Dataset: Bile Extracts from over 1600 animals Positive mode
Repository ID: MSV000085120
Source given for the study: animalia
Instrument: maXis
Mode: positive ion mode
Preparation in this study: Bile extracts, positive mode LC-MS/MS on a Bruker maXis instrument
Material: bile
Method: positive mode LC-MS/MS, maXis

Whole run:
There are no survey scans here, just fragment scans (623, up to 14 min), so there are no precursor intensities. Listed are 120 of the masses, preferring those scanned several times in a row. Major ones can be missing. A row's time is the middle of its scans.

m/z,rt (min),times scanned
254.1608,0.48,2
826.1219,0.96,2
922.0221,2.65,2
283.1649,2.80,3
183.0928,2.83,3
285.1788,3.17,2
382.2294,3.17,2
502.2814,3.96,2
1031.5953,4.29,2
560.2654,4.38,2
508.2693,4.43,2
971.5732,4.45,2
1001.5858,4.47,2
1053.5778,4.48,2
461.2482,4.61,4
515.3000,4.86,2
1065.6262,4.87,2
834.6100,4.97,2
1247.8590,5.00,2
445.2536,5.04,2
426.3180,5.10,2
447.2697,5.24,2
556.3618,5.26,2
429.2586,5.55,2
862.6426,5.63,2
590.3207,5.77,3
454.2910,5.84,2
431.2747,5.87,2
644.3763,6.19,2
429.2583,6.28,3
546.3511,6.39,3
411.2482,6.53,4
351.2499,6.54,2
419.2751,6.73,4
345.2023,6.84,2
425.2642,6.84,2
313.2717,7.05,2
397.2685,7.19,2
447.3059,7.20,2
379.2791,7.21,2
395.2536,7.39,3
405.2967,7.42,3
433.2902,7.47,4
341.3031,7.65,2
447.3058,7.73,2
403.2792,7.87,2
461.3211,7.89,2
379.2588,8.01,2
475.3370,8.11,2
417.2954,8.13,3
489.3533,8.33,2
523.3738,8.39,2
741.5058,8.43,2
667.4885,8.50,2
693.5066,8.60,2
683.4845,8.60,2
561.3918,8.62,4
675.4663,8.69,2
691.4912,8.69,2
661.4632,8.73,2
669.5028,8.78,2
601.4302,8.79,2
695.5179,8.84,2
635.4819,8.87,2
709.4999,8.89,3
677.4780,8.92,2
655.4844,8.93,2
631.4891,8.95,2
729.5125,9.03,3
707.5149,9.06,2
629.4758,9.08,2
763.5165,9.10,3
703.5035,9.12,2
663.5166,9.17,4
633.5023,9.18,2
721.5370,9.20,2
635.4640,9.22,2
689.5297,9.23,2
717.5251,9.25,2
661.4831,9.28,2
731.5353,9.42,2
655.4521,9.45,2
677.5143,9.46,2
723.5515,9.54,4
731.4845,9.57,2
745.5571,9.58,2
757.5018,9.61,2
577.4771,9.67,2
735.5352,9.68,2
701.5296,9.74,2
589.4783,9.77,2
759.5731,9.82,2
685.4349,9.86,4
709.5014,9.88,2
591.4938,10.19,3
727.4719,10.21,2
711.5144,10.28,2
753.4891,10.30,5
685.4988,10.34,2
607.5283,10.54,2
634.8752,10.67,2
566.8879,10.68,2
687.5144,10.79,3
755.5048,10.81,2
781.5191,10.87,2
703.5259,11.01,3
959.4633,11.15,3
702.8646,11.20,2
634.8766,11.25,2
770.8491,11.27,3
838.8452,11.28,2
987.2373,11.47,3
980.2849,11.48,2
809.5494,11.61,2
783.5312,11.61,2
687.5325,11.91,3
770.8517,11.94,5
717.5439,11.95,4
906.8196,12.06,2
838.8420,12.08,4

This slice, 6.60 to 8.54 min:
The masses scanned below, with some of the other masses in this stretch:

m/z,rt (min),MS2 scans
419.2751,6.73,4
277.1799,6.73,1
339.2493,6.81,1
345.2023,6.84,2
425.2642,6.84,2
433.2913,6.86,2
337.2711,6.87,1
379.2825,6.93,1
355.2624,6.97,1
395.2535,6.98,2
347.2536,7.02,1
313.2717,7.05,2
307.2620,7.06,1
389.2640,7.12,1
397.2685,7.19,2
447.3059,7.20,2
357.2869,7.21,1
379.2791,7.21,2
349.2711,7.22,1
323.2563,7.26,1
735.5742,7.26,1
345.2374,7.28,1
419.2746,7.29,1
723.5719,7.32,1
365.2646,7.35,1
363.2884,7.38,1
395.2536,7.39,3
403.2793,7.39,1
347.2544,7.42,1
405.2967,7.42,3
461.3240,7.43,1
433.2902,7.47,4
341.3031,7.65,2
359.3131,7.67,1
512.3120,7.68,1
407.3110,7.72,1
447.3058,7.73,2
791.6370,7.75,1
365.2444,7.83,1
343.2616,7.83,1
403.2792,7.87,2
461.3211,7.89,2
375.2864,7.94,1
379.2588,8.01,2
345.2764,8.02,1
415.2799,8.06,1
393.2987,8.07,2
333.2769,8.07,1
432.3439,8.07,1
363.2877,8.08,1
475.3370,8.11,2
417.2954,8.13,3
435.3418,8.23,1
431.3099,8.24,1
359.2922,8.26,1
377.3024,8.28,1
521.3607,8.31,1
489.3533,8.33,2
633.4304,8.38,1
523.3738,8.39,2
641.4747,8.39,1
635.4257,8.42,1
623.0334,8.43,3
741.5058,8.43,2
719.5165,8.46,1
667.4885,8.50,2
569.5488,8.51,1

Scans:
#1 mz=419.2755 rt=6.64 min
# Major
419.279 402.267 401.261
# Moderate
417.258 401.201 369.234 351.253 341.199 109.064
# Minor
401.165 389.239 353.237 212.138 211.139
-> Ion formula probably C25H39O5+. A better scan would help confirm this.

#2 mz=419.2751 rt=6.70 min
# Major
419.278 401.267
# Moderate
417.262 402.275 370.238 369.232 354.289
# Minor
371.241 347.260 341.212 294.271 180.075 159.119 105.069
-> Neutral losses: H2O to 401.267. Formula candidates: C20H39N2O7+ 0.59. If right, neutral C20H38N2O7, [M+H]+. Under C20H39N2O7+: assigned ions: 401.267 C20H37N2O6+, 341.212 C17H29N2O5+, 159.119 C12H15+, 105.069 C8H9+.

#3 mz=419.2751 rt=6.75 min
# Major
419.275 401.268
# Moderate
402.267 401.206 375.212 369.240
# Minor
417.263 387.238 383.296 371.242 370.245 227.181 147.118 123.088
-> Neutral losses: H2O to 401.268.

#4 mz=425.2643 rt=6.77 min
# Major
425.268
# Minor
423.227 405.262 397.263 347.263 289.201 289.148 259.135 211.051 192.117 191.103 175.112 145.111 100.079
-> Ion formula probably C20H42O7P+. A better scan would help confirm this.

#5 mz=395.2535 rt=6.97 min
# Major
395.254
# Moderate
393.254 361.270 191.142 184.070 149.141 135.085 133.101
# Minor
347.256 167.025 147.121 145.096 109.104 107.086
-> Neutral losses: H2S to 361.270. Small ions: 149.141 C5H17N4O+.

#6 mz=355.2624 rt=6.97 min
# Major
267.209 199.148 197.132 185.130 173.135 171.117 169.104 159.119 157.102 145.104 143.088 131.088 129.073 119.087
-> Ion formula C24H35O2+; adduct and structure open. Confidence 0.94.
Peaks: 119.087 = C9H11+; 131.088 = C10H11+; 157.102 = C12H13+ loss of C12H22O2; 159.119 = C12H15+ loss of C12H20O2; 169.104 = C13H13+ loss of C11H22O2; 171.117 = C13H15+ loss of C11H20O2; 173.135 = C13H17+ loss of C11H18O2; 197.132 = C15H17+ loss of C9H18O2; 199.148 = C15H19+ loss of C9H16O2; 267.209 = C20H27+ loss of C4H8O2

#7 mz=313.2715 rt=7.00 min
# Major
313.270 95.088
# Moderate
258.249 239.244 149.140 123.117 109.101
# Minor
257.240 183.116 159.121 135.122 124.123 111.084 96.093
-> Small ions: 149.140 C5H17N4O+, 95.088 C7H11+.

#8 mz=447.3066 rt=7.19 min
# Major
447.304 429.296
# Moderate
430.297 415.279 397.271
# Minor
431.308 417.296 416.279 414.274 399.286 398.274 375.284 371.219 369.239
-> Neutral losses: H2O to 429.296, CH4O to 415.279.

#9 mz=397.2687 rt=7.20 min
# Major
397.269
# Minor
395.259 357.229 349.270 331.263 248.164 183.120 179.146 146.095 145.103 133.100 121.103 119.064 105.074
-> Neutral losses: CH4S to 349.270. Small ions: 121.103 C9H13+.

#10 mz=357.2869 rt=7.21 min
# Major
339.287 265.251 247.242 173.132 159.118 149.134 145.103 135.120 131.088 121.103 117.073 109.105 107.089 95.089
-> Small ions: 149.134 C11H17+, 121.103 C9H13+.

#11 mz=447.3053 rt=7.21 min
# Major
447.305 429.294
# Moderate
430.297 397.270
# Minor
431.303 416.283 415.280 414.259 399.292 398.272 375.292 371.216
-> Neutral losses: H2O to 429.294, CH4O to 415.280.

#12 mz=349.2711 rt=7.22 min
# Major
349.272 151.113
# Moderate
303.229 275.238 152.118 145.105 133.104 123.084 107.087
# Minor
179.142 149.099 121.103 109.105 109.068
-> Ion formula probably C22H37O3+. Confidence 0.72.
Peaks: 107.087 = C8H11+; 121.103 = C9H13+; 151.113 = C10H15O+ loss of C12H22O2; 179.142 = C12H19O+ loss of C10H18O2; 275.238 = C19H31O+ loss of C3H6O2; 349.272 = precursor

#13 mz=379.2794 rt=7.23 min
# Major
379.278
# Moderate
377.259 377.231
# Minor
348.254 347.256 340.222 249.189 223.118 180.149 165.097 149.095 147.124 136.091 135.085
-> Neutral losses: CH4O to 347.256. Small ions: 147.124 C5H15N4O+.

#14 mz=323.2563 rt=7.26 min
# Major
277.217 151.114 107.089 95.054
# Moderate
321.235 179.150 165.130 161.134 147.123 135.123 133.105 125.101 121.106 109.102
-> Ion formula probably C20H35O3+. Some main peaks are unassigned, so the spectrum may be mixed.

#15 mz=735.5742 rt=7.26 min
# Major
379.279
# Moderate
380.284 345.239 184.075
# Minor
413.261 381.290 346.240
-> Ion formula C42H80NaO8+; adduct and structure open. Confidence 0.95. Likely class: Glycerolipids.
Peaks: 345.239 = C20H34NaO3+; 379.279 = C21H40NaO4+

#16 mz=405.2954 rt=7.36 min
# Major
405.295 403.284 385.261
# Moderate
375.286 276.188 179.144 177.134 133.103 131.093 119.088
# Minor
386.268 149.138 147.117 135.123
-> Neutral losses: CH2O to 375.286.

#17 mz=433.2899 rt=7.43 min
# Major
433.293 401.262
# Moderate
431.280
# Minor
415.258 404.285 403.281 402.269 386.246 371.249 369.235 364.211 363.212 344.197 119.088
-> Neutral losses: CH2O to 403.281, CH4O to 401.262.

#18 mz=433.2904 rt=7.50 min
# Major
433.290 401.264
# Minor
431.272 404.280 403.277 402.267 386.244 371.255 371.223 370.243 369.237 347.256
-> Ion formula probably C24H42NaO5+. May be an in-source fragment. Confidence 0.78.
Peaks: 401.264 = C23H38NaO4+ loss of CH4O; 433.290 = precursor

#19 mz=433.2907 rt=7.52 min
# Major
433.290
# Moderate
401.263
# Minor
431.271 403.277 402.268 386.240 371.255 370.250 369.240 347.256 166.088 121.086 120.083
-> Ion formula C24H42NaO5+; adduct and structure open. May be an in-source fragment. Confidence 0.94.
Peaks: 371.255 = C22H36NaO3+ loss of C2H6O2; 401.263 = C23H38NaO4+ loss of CH4O; 433.290 = precursor

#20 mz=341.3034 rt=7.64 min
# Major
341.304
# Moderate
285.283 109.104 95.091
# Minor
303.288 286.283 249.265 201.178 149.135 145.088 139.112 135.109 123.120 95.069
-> Ion formula probably C21H41O3+. A better scan would help confirm this.

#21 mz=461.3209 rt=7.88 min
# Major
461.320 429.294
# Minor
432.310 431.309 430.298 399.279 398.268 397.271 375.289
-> Neutral losses: CH2O to 431.309, CH4O to 429.294. Formula candidates: C23H45N2O7+ 0.15.

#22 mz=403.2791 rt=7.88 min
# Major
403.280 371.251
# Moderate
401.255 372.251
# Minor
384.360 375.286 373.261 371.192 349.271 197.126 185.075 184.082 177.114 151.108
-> Formula candidates: C20H39N2O6+ 0.41.

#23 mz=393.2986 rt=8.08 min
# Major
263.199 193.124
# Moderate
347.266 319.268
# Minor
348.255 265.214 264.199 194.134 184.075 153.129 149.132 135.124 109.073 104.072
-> Ion formula probably C24H41O4+. Confidence 0.53.
Peaks: 149.132 = C11H17+; 153.129 = C10H17O+; 193.124 = C12H17O2+; 263.199 = C17H27O2+ loss of C7H14O2; 265.214 = C17H29O2+ loss of C7H12O2; 319.268 = C21H35O2+ loss of C3H6O2

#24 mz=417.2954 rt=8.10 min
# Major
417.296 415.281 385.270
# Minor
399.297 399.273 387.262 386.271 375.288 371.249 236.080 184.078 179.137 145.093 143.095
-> Neutral losses: CH4O to 385.270. Formula candidates: C21H41N2O6+ 0.12.

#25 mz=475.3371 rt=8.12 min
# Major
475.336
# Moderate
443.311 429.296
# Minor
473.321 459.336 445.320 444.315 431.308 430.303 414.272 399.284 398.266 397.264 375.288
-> Neutral losses: CH4O to 443.311, C2H6O to 429.296.

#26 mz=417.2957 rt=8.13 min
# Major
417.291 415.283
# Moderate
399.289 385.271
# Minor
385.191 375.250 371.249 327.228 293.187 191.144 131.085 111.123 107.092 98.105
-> Neutral losses: H2O to 399.289, CH4O to 385.271.

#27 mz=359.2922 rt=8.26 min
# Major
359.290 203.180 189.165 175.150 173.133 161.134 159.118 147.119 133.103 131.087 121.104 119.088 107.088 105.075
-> No annotation.

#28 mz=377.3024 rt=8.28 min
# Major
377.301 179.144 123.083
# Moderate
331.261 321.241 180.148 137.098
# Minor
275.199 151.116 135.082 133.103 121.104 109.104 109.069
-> Neutral losses: C2H6O to 331.261, C4H8 to 321.241.

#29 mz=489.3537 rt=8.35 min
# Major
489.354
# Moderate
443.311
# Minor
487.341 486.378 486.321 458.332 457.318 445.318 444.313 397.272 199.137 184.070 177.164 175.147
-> Ion formula probably C28H50NaO5+. A better scan would help confirm this.

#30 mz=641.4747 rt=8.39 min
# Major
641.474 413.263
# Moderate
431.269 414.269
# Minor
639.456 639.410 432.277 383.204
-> [M+Na]+ of C38H66O6; probably CCCCCCCCCCCCCC(=O)OC1CCC2(C)C(C1)CC(O)C1C2CC(O)C2(C)C(C(C)CCC(=O)O)CCC12 or a near isomer. Confidence 0.70. Likely class: Steroids and steroid derivatives.
Peaks: 413.263 = C24H38NaO4+; 641.474 = precursor

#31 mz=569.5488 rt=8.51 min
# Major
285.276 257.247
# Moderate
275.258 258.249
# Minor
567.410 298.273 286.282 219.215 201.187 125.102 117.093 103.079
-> Formula candidates: C36H73O4+ 0.69. If right, neutral C36H72O4, [M+H]+. Under C36H73O4+: fragment formulas: 285.276 C18H37O2+, 275.258 C16H35O3+, 257.247 C16H33O2+.

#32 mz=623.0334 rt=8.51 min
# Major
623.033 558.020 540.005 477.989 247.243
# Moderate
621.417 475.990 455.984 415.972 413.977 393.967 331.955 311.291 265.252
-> No confident match or formula.

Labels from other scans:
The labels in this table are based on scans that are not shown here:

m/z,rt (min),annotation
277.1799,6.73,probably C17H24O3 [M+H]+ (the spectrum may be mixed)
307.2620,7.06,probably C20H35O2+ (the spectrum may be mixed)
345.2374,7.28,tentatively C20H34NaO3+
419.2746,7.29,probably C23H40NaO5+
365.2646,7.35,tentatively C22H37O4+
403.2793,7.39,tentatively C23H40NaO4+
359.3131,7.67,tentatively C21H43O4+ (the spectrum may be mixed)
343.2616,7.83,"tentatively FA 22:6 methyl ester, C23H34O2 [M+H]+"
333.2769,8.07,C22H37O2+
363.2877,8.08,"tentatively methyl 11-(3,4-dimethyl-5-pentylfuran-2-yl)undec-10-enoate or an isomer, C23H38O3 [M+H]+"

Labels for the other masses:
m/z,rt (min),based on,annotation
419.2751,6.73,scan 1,tentatively C25H39O5+
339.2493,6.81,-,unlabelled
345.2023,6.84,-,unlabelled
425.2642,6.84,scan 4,tentatively C20H42O7P+
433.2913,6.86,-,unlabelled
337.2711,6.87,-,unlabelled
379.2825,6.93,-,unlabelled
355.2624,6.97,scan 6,C24H35O2+
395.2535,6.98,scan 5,unlabelled
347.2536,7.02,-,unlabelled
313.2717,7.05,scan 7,unlabelled
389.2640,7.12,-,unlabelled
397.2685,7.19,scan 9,unlabelled
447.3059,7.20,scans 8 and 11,unlabelled
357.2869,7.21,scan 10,unlabelled
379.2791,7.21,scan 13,unlabelled
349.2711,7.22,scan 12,tentatively C22H37O3+
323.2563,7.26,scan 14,tentatively C20H35O3+ (the spectrum may be mixed)
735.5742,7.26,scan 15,C42H80NaO8+
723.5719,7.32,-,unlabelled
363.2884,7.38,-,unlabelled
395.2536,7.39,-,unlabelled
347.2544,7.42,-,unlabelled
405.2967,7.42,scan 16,unlabelled
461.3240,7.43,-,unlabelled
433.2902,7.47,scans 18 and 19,tentatively C24H42NaO5+
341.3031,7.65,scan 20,tentatively C21H41O3+
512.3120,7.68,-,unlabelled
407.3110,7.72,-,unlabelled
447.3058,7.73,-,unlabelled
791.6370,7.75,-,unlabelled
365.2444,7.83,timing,probably [M+Na]+ of the molecule that gives 343.2616 (tentatively FA 22:6 methyl ester)
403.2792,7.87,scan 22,unlabelled
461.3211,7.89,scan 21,unlabelled
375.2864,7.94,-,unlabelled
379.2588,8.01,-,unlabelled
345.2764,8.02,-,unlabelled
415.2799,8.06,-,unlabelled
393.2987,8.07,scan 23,tentatively C24H41O4+
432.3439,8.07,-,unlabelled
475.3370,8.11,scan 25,unlabelled
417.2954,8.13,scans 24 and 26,unlabelled
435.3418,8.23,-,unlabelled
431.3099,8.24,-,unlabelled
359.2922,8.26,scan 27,unlabelled
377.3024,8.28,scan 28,unlabelled
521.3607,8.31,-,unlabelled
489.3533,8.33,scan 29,tentatively C28H50NaO5+
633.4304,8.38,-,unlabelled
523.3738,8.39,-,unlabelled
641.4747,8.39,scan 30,"likely CCCCCCCCCCCCCC(=O)OC1CCC2(C)C(C1)CC(O)C1C2CC(O)C2(C)C(C(C)CCC(=O)O)CCC12 or an isomer, C38H66O6 [M+Na]+"
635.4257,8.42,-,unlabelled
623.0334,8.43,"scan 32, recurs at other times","unlabelled (perhaps background, or a peak's tail)"
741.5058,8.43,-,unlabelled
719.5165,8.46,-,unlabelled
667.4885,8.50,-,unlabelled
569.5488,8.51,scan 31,unlabelled

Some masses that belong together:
- At 7.83 min, 2 masses probably come from one molecule, tentatively FA 22:6 methyl ester (C23H34O2): 343.2616 [M+H]+ and 365.2444 [M+Na]+.